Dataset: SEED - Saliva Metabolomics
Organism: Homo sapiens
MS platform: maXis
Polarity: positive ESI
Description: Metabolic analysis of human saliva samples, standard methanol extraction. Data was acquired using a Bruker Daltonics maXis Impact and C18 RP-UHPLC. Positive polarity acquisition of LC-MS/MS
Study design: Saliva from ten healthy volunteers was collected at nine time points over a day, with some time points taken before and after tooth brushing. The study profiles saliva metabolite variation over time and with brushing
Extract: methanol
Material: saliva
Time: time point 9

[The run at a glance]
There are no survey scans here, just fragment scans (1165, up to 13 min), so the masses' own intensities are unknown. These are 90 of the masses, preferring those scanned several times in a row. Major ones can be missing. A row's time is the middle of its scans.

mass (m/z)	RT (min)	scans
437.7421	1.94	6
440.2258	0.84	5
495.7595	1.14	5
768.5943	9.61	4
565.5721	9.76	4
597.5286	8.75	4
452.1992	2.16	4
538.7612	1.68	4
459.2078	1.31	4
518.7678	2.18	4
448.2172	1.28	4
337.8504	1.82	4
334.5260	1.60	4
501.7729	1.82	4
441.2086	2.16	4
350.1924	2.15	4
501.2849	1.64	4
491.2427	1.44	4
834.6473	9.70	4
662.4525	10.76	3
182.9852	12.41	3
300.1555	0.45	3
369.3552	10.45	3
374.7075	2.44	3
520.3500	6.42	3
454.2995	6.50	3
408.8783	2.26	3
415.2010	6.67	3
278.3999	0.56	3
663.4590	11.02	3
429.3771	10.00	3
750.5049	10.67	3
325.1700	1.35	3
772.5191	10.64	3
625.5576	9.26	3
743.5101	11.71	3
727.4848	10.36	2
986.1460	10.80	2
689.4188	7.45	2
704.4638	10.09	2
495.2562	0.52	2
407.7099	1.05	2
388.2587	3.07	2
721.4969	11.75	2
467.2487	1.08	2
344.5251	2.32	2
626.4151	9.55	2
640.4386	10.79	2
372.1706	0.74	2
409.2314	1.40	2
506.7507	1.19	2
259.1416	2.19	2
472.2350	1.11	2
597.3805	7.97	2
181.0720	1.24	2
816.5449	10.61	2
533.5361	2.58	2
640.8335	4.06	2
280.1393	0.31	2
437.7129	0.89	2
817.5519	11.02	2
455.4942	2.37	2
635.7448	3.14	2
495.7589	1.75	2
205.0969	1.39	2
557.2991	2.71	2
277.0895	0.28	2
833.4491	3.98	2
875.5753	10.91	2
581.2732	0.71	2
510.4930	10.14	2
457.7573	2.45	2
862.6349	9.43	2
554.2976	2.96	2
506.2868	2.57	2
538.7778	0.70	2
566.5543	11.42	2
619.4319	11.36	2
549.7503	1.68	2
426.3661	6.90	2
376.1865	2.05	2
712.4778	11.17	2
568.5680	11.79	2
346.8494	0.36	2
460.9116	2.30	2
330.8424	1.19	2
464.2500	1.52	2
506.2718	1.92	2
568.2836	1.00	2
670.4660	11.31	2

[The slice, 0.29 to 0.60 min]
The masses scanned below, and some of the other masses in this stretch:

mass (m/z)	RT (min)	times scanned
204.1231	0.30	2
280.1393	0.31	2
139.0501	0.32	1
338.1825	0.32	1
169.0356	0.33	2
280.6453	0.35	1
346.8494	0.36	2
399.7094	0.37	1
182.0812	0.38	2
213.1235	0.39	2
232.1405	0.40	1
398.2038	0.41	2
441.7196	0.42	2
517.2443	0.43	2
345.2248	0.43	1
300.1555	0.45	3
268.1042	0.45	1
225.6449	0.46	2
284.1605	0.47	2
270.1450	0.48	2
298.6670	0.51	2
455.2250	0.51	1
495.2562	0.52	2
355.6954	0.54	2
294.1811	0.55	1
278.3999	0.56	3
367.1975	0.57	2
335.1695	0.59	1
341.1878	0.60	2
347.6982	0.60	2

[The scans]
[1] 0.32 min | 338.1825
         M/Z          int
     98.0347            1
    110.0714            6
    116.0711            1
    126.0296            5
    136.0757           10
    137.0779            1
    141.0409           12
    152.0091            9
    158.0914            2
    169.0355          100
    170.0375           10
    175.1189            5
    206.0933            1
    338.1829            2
Ion formula probably C15H24N5O4+.
Annotated peaks:
- 110.0714 = C5H8N3+
- 126.0296 = C4H4N3O2+
- 136.0757 = C8H10NO+
- 141.0409 = C4H5N4O2+
- 169.0355 = C5H5N4O3+
- 175.1189 = C6H15N4O2+
- 338.1829 = C15H24N5O4+ (precursor)

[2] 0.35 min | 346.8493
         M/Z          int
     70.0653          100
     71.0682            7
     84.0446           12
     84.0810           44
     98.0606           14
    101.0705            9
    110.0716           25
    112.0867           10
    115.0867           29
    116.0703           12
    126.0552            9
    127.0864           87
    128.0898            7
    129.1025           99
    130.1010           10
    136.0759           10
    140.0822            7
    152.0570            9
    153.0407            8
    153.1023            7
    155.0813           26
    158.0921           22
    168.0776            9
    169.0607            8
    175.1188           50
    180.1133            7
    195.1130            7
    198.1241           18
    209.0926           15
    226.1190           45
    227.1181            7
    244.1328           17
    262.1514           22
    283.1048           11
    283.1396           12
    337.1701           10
Fragments with one fitting formula: 116.0703 C5H10NO2+, 115.0867 C5H11N2O+, 101.0705 C4H9N2O+, 84.0810 C5H10N+, 70.0653 C4H8N+. Possible markers: 84.0810 (lysine or pipecolate immonium), 70.0653 (proline immonium).

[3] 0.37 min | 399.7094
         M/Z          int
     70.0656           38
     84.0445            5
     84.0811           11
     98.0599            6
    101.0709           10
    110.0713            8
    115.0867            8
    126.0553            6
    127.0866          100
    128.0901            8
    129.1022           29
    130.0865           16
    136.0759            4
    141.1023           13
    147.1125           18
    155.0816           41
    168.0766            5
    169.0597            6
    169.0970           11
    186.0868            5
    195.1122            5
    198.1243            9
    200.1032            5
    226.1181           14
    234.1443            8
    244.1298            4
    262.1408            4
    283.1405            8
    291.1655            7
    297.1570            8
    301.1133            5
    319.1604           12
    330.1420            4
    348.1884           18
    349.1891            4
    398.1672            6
Fragments with one fitting formula: 115.0867 C5H11N2O+, 101.0709 C4H9N2O+, 84.0811 C5H10N+, 70.0656 C4H8N+. Possible markers: 70.0656 (proline immonium).

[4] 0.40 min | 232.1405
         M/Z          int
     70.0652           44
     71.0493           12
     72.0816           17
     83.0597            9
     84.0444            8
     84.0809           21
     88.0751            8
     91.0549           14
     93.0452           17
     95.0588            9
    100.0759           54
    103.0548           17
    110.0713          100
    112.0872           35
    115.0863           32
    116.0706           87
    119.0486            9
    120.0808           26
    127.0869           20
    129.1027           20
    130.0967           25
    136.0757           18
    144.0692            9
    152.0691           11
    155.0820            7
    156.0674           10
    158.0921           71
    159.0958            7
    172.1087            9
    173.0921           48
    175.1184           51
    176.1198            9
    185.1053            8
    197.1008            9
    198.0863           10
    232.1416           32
[M+H]+ of C8H17N5O3; a weak lead is Gly-Arg, N=C(N)NCCCC(NC(=O)CN)C(=O)O or something close to it.
Annotated peaks:
- 70.0652 = C4H8N+
- 71.0493 = C4H7O+
- 72.0816 = C4H10N+
- 83.0597 = C4H7N2+
- 84.0444 = C4H6NO+
- 84.0809 = C5H10N+
- 88.0751 = C4H10NO+
- 93.0452 = C5H5N2+
- 95.0588 = C5H7N2+
- 100.0759 = C5H10NO+
- 110.0713 = C5H8N3+
- 112.0872 = C5H10N3+
- 115.0863 = C5H11N2O+
- 116.0706 = C5H10NO2+
- 127.0869 = C6H11N2O+
- 129.1027 = C6H13N2O+
- 130.0967 = C5H12N3O+
- 155.0820 = C7H11N2O2+ loss of CH7N3O
- 158.0921 = C6H12N3O2+ loss of C2H6N2O
- 172.1087 = C7H14N3O2+ loss of CH4N2O
- 173.0921 = C7H13N2O3+ loss of CH5N3
- 175.1184 = C6H15N4O2+ loss of C2H3NO
- 185.1053 = C7H13N4O2+ loss of CH5NO
- 232.1416 = C8H18N5O3+ (precursor)

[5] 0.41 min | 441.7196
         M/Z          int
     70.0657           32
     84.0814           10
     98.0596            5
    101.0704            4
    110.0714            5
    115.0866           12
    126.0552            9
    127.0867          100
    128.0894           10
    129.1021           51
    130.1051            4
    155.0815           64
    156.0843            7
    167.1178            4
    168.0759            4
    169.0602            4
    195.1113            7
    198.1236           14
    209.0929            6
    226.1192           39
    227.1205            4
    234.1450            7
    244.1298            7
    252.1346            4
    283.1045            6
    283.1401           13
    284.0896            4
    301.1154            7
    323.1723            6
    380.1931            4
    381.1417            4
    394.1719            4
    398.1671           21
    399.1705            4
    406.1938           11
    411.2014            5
Fragments with one fitting formula: 115.0866 C5H11N2O+, 84.0814 C5H10N+, 70.0657 C4H8N+. Possible markers: 70.0657 (proline immonium).

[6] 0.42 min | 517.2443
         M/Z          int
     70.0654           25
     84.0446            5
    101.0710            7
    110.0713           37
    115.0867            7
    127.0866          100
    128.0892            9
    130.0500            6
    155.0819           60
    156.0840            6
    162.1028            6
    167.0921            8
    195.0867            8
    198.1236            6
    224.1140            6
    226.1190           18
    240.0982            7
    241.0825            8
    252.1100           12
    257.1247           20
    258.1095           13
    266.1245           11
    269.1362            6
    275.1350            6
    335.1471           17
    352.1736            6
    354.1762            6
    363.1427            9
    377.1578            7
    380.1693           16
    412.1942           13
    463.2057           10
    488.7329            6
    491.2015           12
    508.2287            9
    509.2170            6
Fragments with one fitting formula: 115.0867 C5H11N2O+, 101.0710 C4H9N2O+, 70.0654 C4H8N+. Possible markers: 70.0654 (proline immonium).

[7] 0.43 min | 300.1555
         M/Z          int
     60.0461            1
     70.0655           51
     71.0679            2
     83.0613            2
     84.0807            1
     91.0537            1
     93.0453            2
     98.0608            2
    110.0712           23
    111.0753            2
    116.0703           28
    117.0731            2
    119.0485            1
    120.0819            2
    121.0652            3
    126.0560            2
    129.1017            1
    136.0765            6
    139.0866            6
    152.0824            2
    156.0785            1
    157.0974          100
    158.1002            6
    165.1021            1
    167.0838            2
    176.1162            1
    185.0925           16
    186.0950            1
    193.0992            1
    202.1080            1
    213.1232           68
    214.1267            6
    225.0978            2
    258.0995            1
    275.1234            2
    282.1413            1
[M+H]+ of C13H21N3O5; probably Ser-Pro-Pro, NC(CO)C(=O)N1CCCC1C(=O)N1CCCC1C(=O)O or a near isomer.
Annotated peaks:
- 70.0655 = C4H8N+
- 110.0712 = C5H8N3+
- 116.0703 = C5H10NO2+
- 136.0765 = C8H10NO+
- 139.0866 = C7H11N2O+
- 157.0974 = C7H13N2O2+
- 185.0925 = C8H13N2O3+
- 213.1232 = C10H17N2O3+ loss of C3H5NO2

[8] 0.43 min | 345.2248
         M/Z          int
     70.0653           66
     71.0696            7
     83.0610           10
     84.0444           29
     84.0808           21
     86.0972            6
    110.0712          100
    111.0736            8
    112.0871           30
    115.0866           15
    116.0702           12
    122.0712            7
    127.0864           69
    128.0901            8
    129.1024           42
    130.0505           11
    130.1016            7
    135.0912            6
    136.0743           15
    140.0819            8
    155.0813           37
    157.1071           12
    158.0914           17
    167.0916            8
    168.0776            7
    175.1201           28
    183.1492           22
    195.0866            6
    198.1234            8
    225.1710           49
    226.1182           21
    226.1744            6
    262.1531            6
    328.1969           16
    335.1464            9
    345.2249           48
Likely formula C14H28N6O4 ([M+H]+, ion C14H29N6O4+).
Annotated peaks:
- 70.0653 = C4H8N+
- 83.0610 = C4H7N2+
- 84.0444 = C4H6NO+
- 84.0808 = C5H10N+
- 86.0972 = C5H12N+
- 110.0712 = C5H8N3+
- 112.0871 = C5H10N3+
- 115.0866 = C5H11N2O+
- 116.0702 = C5H10NO2+
- 122.0712 = C6H8N3+
- 127.0864 = C6H11N2O+
- 129.1024 = C6H13N2O+
- 130.0505 = C5H8NO3+
- 135.0912 = C8H11N2+
- 140.0819 = C6H10N3O+
- 155.0813 = C7H11N2O2+
- 157.1071 = C6H13N4O+
- 167.0916 = C7H11N4O+
- 168.0776 = C7H10N3O2+
- 175.1201 = C6H15N4O2+
- 183.1492 = C10H19N2O+
- 198.1234 = C9H16N3O2+
- 225.1710 = C11H21N4O+
- 226.1182 = C10H16N3O3+
- 328.1969 = C14H26N5O4+ loss of NH3
- 345.2249 = C14H29N6O4+ (precursor)
Chance of each structure for C14H28N6O4 [M+H]+:
- 7% Arg-Ile-Gly, CCC(C)C(NC(=O)C(N)CCCN=C(N)N)C(=O)NCC(=O)O
- 5% Arg-Leu-Gly, CC(C)CC(NC(=O)C(N)CCCN=C(N)N)C(=O)NCC(=O)O
- 88% something else

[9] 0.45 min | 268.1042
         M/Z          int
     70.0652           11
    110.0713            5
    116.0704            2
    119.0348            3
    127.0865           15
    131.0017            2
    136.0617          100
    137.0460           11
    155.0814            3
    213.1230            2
[M+H]+ of C10H13N5O4, probably Adenosine, Nc1ncnc2c1ncn2C1OC(CO)C(O)C1O.
Annotated peaks:
- 70.0652 = C4H8N+
- 110.0713 = C5H8N3+
- 127.0865 = C6H11N2O+
- 136.0617 = C5H6N5+ protonated adenine
- 137.0460 = C5H5N4O+
Chance of each structure for C10H13N5O4 [M+H]+:
- 89% Adenosine, Nc1ncnc2c1ncn2C1OC(CO)C(O)C1O
- 11% something else

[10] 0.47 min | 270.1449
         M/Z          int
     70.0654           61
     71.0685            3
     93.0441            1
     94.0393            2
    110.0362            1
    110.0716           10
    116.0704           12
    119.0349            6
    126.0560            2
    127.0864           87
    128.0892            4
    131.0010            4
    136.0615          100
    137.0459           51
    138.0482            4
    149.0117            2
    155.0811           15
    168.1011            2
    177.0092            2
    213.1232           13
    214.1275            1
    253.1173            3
[M+H]+ of C12H19N3O4; probably Gly-Pro-Pro, NCC(=O)N1CCCC1C(=O)N1CCCC1C(=O)O or a near isomer.
Annotated peaks:
- 70.0654 = C4H8N+
- 110.0716 = C5H8N3+
- 116.0704 = C5H10NO2+
- 119.0349 = C4H7O4+
- 127.0864 = C6H11N2O+
- 136.0615 = C4H10NO4+
- 155.0811 = C7H11N2O2+
- 213.1232 = C10H17N2O3+ loss of C2H3NO

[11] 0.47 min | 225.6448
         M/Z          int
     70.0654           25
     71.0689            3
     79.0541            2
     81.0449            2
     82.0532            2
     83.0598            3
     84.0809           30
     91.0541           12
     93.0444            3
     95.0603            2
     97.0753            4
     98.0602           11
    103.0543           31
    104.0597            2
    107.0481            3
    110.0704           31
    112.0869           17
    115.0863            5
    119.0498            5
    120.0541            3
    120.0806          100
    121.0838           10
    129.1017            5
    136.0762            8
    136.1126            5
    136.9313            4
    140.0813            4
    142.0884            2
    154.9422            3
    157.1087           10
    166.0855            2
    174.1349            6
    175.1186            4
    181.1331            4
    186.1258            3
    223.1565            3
No annotation.

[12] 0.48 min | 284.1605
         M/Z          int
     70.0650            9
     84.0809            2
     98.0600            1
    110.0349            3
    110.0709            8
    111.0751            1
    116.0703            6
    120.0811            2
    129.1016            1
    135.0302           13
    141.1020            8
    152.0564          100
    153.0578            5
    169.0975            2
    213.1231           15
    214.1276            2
[M+H]+ of C13H21N3O4; probably Ala-Pro-Pro, CC(N)C(=O)N1CCCC1C(=O)N1CCCC1C(=O)O or a near isomer.
Annotated peaks:
- 70.0650 = C4H8N+
- 110.0709 = C5H8N3+
- 116.0703 = C5H10NO2+
- 141.1020 = C7H13N2O+
- 213.1231 = C10H17N2O3+ loss of C3H5NO

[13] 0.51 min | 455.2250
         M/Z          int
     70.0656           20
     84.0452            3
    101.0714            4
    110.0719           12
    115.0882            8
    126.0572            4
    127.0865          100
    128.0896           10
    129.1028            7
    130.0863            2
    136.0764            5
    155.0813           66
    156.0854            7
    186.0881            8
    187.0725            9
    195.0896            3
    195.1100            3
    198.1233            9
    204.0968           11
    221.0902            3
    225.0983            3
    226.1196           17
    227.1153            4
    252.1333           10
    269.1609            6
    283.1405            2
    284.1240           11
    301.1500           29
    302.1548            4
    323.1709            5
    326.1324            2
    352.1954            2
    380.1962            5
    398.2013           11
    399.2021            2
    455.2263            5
Likely formula C19H30N6O7 ([M+H]+, ion C19H31N6O7+).
Annotated peaks:
- 70.0656 = C4H8N+
- 101.0714 = C4H9N2O+
- 110.0719 = C5H8N3+
- 115.0882 = C5H11N2O+
- 127.0865 = C6H11N2O+
- 129.1028 = C6H13N2O+
- 136.0764 = C8H10NO+
- 155.0813 = C7H11N2O2+
- 186.0881 = C7H12N3O3+
- 198.1233 = C9H16N3O2+
- 226.1196 = C10H16N3O3+
- 380.1962 = C17H26N5O5+ loss of C2H5NO2
- 398.2013 = C17H28N5O6+ loss of C2H3NO
- 455.2263 = C19H31N6O7+ (precursor)
Chance of each structure for C19H30N6O7 [M+H]+:
- 21% NCC(=O)N1CCCC1C(=O)N1CCCC1C(=O)NC(CCC(N)=O)C(=O)NCC(=O)O (in silico)
- 79% something else

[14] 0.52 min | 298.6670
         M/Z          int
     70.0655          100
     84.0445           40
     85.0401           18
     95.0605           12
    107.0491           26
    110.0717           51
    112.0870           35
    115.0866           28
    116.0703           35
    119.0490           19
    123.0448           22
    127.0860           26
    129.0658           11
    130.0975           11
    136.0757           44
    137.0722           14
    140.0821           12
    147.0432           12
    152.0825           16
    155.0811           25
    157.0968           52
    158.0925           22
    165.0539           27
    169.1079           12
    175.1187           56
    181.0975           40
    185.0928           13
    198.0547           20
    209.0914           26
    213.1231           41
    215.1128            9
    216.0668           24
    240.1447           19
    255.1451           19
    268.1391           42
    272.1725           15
Fragments with one fitting formula: 85.0401 C3H5N2O+, 70.0655 C4H8N+. Possible markers: 70.0655 (proline immonium).

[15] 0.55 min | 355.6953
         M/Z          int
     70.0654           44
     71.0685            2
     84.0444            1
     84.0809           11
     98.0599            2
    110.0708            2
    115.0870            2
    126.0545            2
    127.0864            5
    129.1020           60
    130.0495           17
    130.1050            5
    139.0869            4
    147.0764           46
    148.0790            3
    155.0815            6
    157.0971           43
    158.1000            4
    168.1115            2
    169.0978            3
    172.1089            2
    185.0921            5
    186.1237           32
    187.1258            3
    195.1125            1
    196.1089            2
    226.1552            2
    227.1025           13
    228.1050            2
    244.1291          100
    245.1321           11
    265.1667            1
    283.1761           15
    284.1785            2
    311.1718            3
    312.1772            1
Fragments with one fitting formula: 84.0809 C5H10N+, 70.0654 C4H8N+. Possible markers: 70.0654 (proline immonium).

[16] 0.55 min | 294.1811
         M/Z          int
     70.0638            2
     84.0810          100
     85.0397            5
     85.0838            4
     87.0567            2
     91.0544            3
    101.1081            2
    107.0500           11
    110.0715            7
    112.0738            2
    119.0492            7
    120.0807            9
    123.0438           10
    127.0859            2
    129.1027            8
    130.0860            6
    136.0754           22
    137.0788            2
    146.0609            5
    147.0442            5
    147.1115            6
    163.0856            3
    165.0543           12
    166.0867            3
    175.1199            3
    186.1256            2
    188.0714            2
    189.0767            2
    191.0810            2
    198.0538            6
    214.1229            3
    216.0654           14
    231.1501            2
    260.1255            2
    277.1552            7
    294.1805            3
[M+H]+ of C15H23N3O3; a weak lead is Lysylphenylalanine, NCCCCC(N)C(=O)NC(Cc1ccccc1)C(=O)O or something close to it. Likely class: Carboxylic acids and derivatives.
Annotated peaks:
- 84.0810 = C5H10N+
- 85.0397 = C3H5N2O+
- 107.0500 = C7H7O+
- 110.0715 = C5H8N3+
- 119.0492 = C8H7O+
- 120.0807 = C8H10N+
- 123.0438 = C7H7O2+
- 129.1027 = C6H13N2O+
- 130.0860 = C6H12NO2+
- 136.0754 = C8H10NO+
- 146.0609 = C9H8NO+
- 147.0442 = C9H7O2+
- 147.1115 = C6H15N2O2+
- 165.0543 = C9H9O3+
- 277.1552 = C15H21N2O3+ loss of NH3
- 294.1805 = C15H24N3O3+ (precursor)

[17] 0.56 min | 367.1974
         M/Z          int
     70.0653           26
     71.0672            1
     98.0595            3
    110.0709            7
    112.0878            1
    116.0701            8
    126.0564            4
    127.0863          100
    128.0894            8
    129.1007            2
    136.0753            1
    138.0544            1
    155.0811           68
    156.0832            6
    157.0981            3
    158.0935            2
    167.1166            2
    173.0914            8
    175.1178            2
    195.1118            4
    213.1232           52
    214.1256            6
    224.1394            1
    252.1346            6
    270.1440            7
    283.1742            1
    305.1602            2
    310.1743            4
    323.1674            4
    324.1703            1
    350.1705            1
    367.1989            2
[M+H]+ of C17H26N4O5; a weak lead is NCC(=O)N1CCCC1C(=O)N1CCCC1C(=O)N1CCCC1C(=O)O or something close to it. Likely class: Polypeptides.
Annotated peaks:
- 70.0653 = C4H8N+
- 110.0709 = C5H8N3+
- 116.0701 = C5H10NO2+
- 127.0863 = C6H11N2O+
- 155.0811 = C7H11N2O2+
- 173.0914 = C7H13N2O3+
- 195.1118 = C10H15N2O2+
- 213.1232 = C10H17N2O3+
- 252.1346 = C12H18N3O3+
- 270.1440 = C12H20N3O4+ loss of C5H7NO
- 367.1989 = C17H27N4O5+ (precursor)

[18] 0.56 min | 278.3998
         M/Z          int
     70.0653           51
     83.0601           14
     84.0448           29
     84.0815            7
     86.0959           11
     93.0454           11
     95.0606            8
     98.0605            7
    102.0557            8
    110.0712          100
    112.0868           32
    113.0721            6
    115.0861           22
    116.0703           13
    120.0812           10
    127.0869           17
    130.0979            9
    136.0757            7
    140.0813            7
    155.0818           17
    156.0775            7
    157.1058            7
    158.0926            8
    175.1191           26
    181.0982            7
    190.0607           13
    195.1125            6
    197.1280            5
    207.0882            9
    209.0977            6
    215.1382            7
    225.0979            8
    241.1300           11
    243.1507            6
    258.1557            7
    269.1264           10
Fragments with one fitting formula: 70.0653 C4H8N+. Possible markers: 70.0653 (proline immonium).

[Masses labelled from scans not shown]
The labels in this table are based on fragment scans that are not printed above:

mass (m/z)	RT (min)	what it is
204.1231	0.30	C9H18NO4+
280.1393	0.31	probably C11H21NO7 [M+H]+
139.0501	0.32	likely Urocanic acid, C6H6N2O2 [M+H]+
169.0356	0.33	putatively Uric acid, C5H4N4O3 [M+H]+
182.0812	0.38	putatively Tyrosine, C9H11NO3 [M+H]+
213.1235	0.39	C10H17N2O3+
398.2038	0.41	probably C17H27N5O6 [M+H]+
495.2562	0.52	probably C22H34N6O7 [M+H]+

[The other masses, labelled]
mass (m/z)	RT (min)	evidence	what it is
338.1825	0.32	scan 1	tentatively C15H24N5O4+
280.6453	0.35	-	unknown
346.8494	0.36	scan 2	unknown
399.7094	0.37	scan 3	unknown
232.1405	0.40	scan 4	tentatively Gly-Arg or an isomer, C8H17N5O3 [M+H]+
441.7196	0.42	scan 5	unknown
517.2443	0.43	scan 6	unknown
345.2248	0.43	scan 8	probably C14H28N6O4 [M+H]+
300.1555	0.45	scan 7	likely Ser-Pro-Pro or an isomer, C13H21N3O5 [M+H]+
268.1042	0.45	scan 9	likely Adenosine, C10H13N5O4 [M+H]+
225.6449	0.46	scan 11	unknown
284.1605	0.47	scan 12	likely Ala-Pro-Pro or an isomer, C13H21N3O4 [M+H]+
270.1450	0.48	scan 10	likely Gly-Pro-Pro or an isomer, C12H19N3O4 [M+H]+
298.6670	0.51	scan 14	unknown
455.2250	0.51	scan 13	probably C19H30N6O7 [M+H]+
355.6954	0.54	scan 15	unknown
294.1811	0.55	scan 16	tentatively Lysylphenylalanine or an isomer, C15H23N3O3 [M+H]+
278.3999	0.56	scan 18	unknown
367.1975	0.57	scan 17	tentatively NCC(=O)N1CCCC1C(=O)N1CCCC1C(=O)N1CCCC1C(=O)O or an isomer, C17H26N4O5 [M+H]+
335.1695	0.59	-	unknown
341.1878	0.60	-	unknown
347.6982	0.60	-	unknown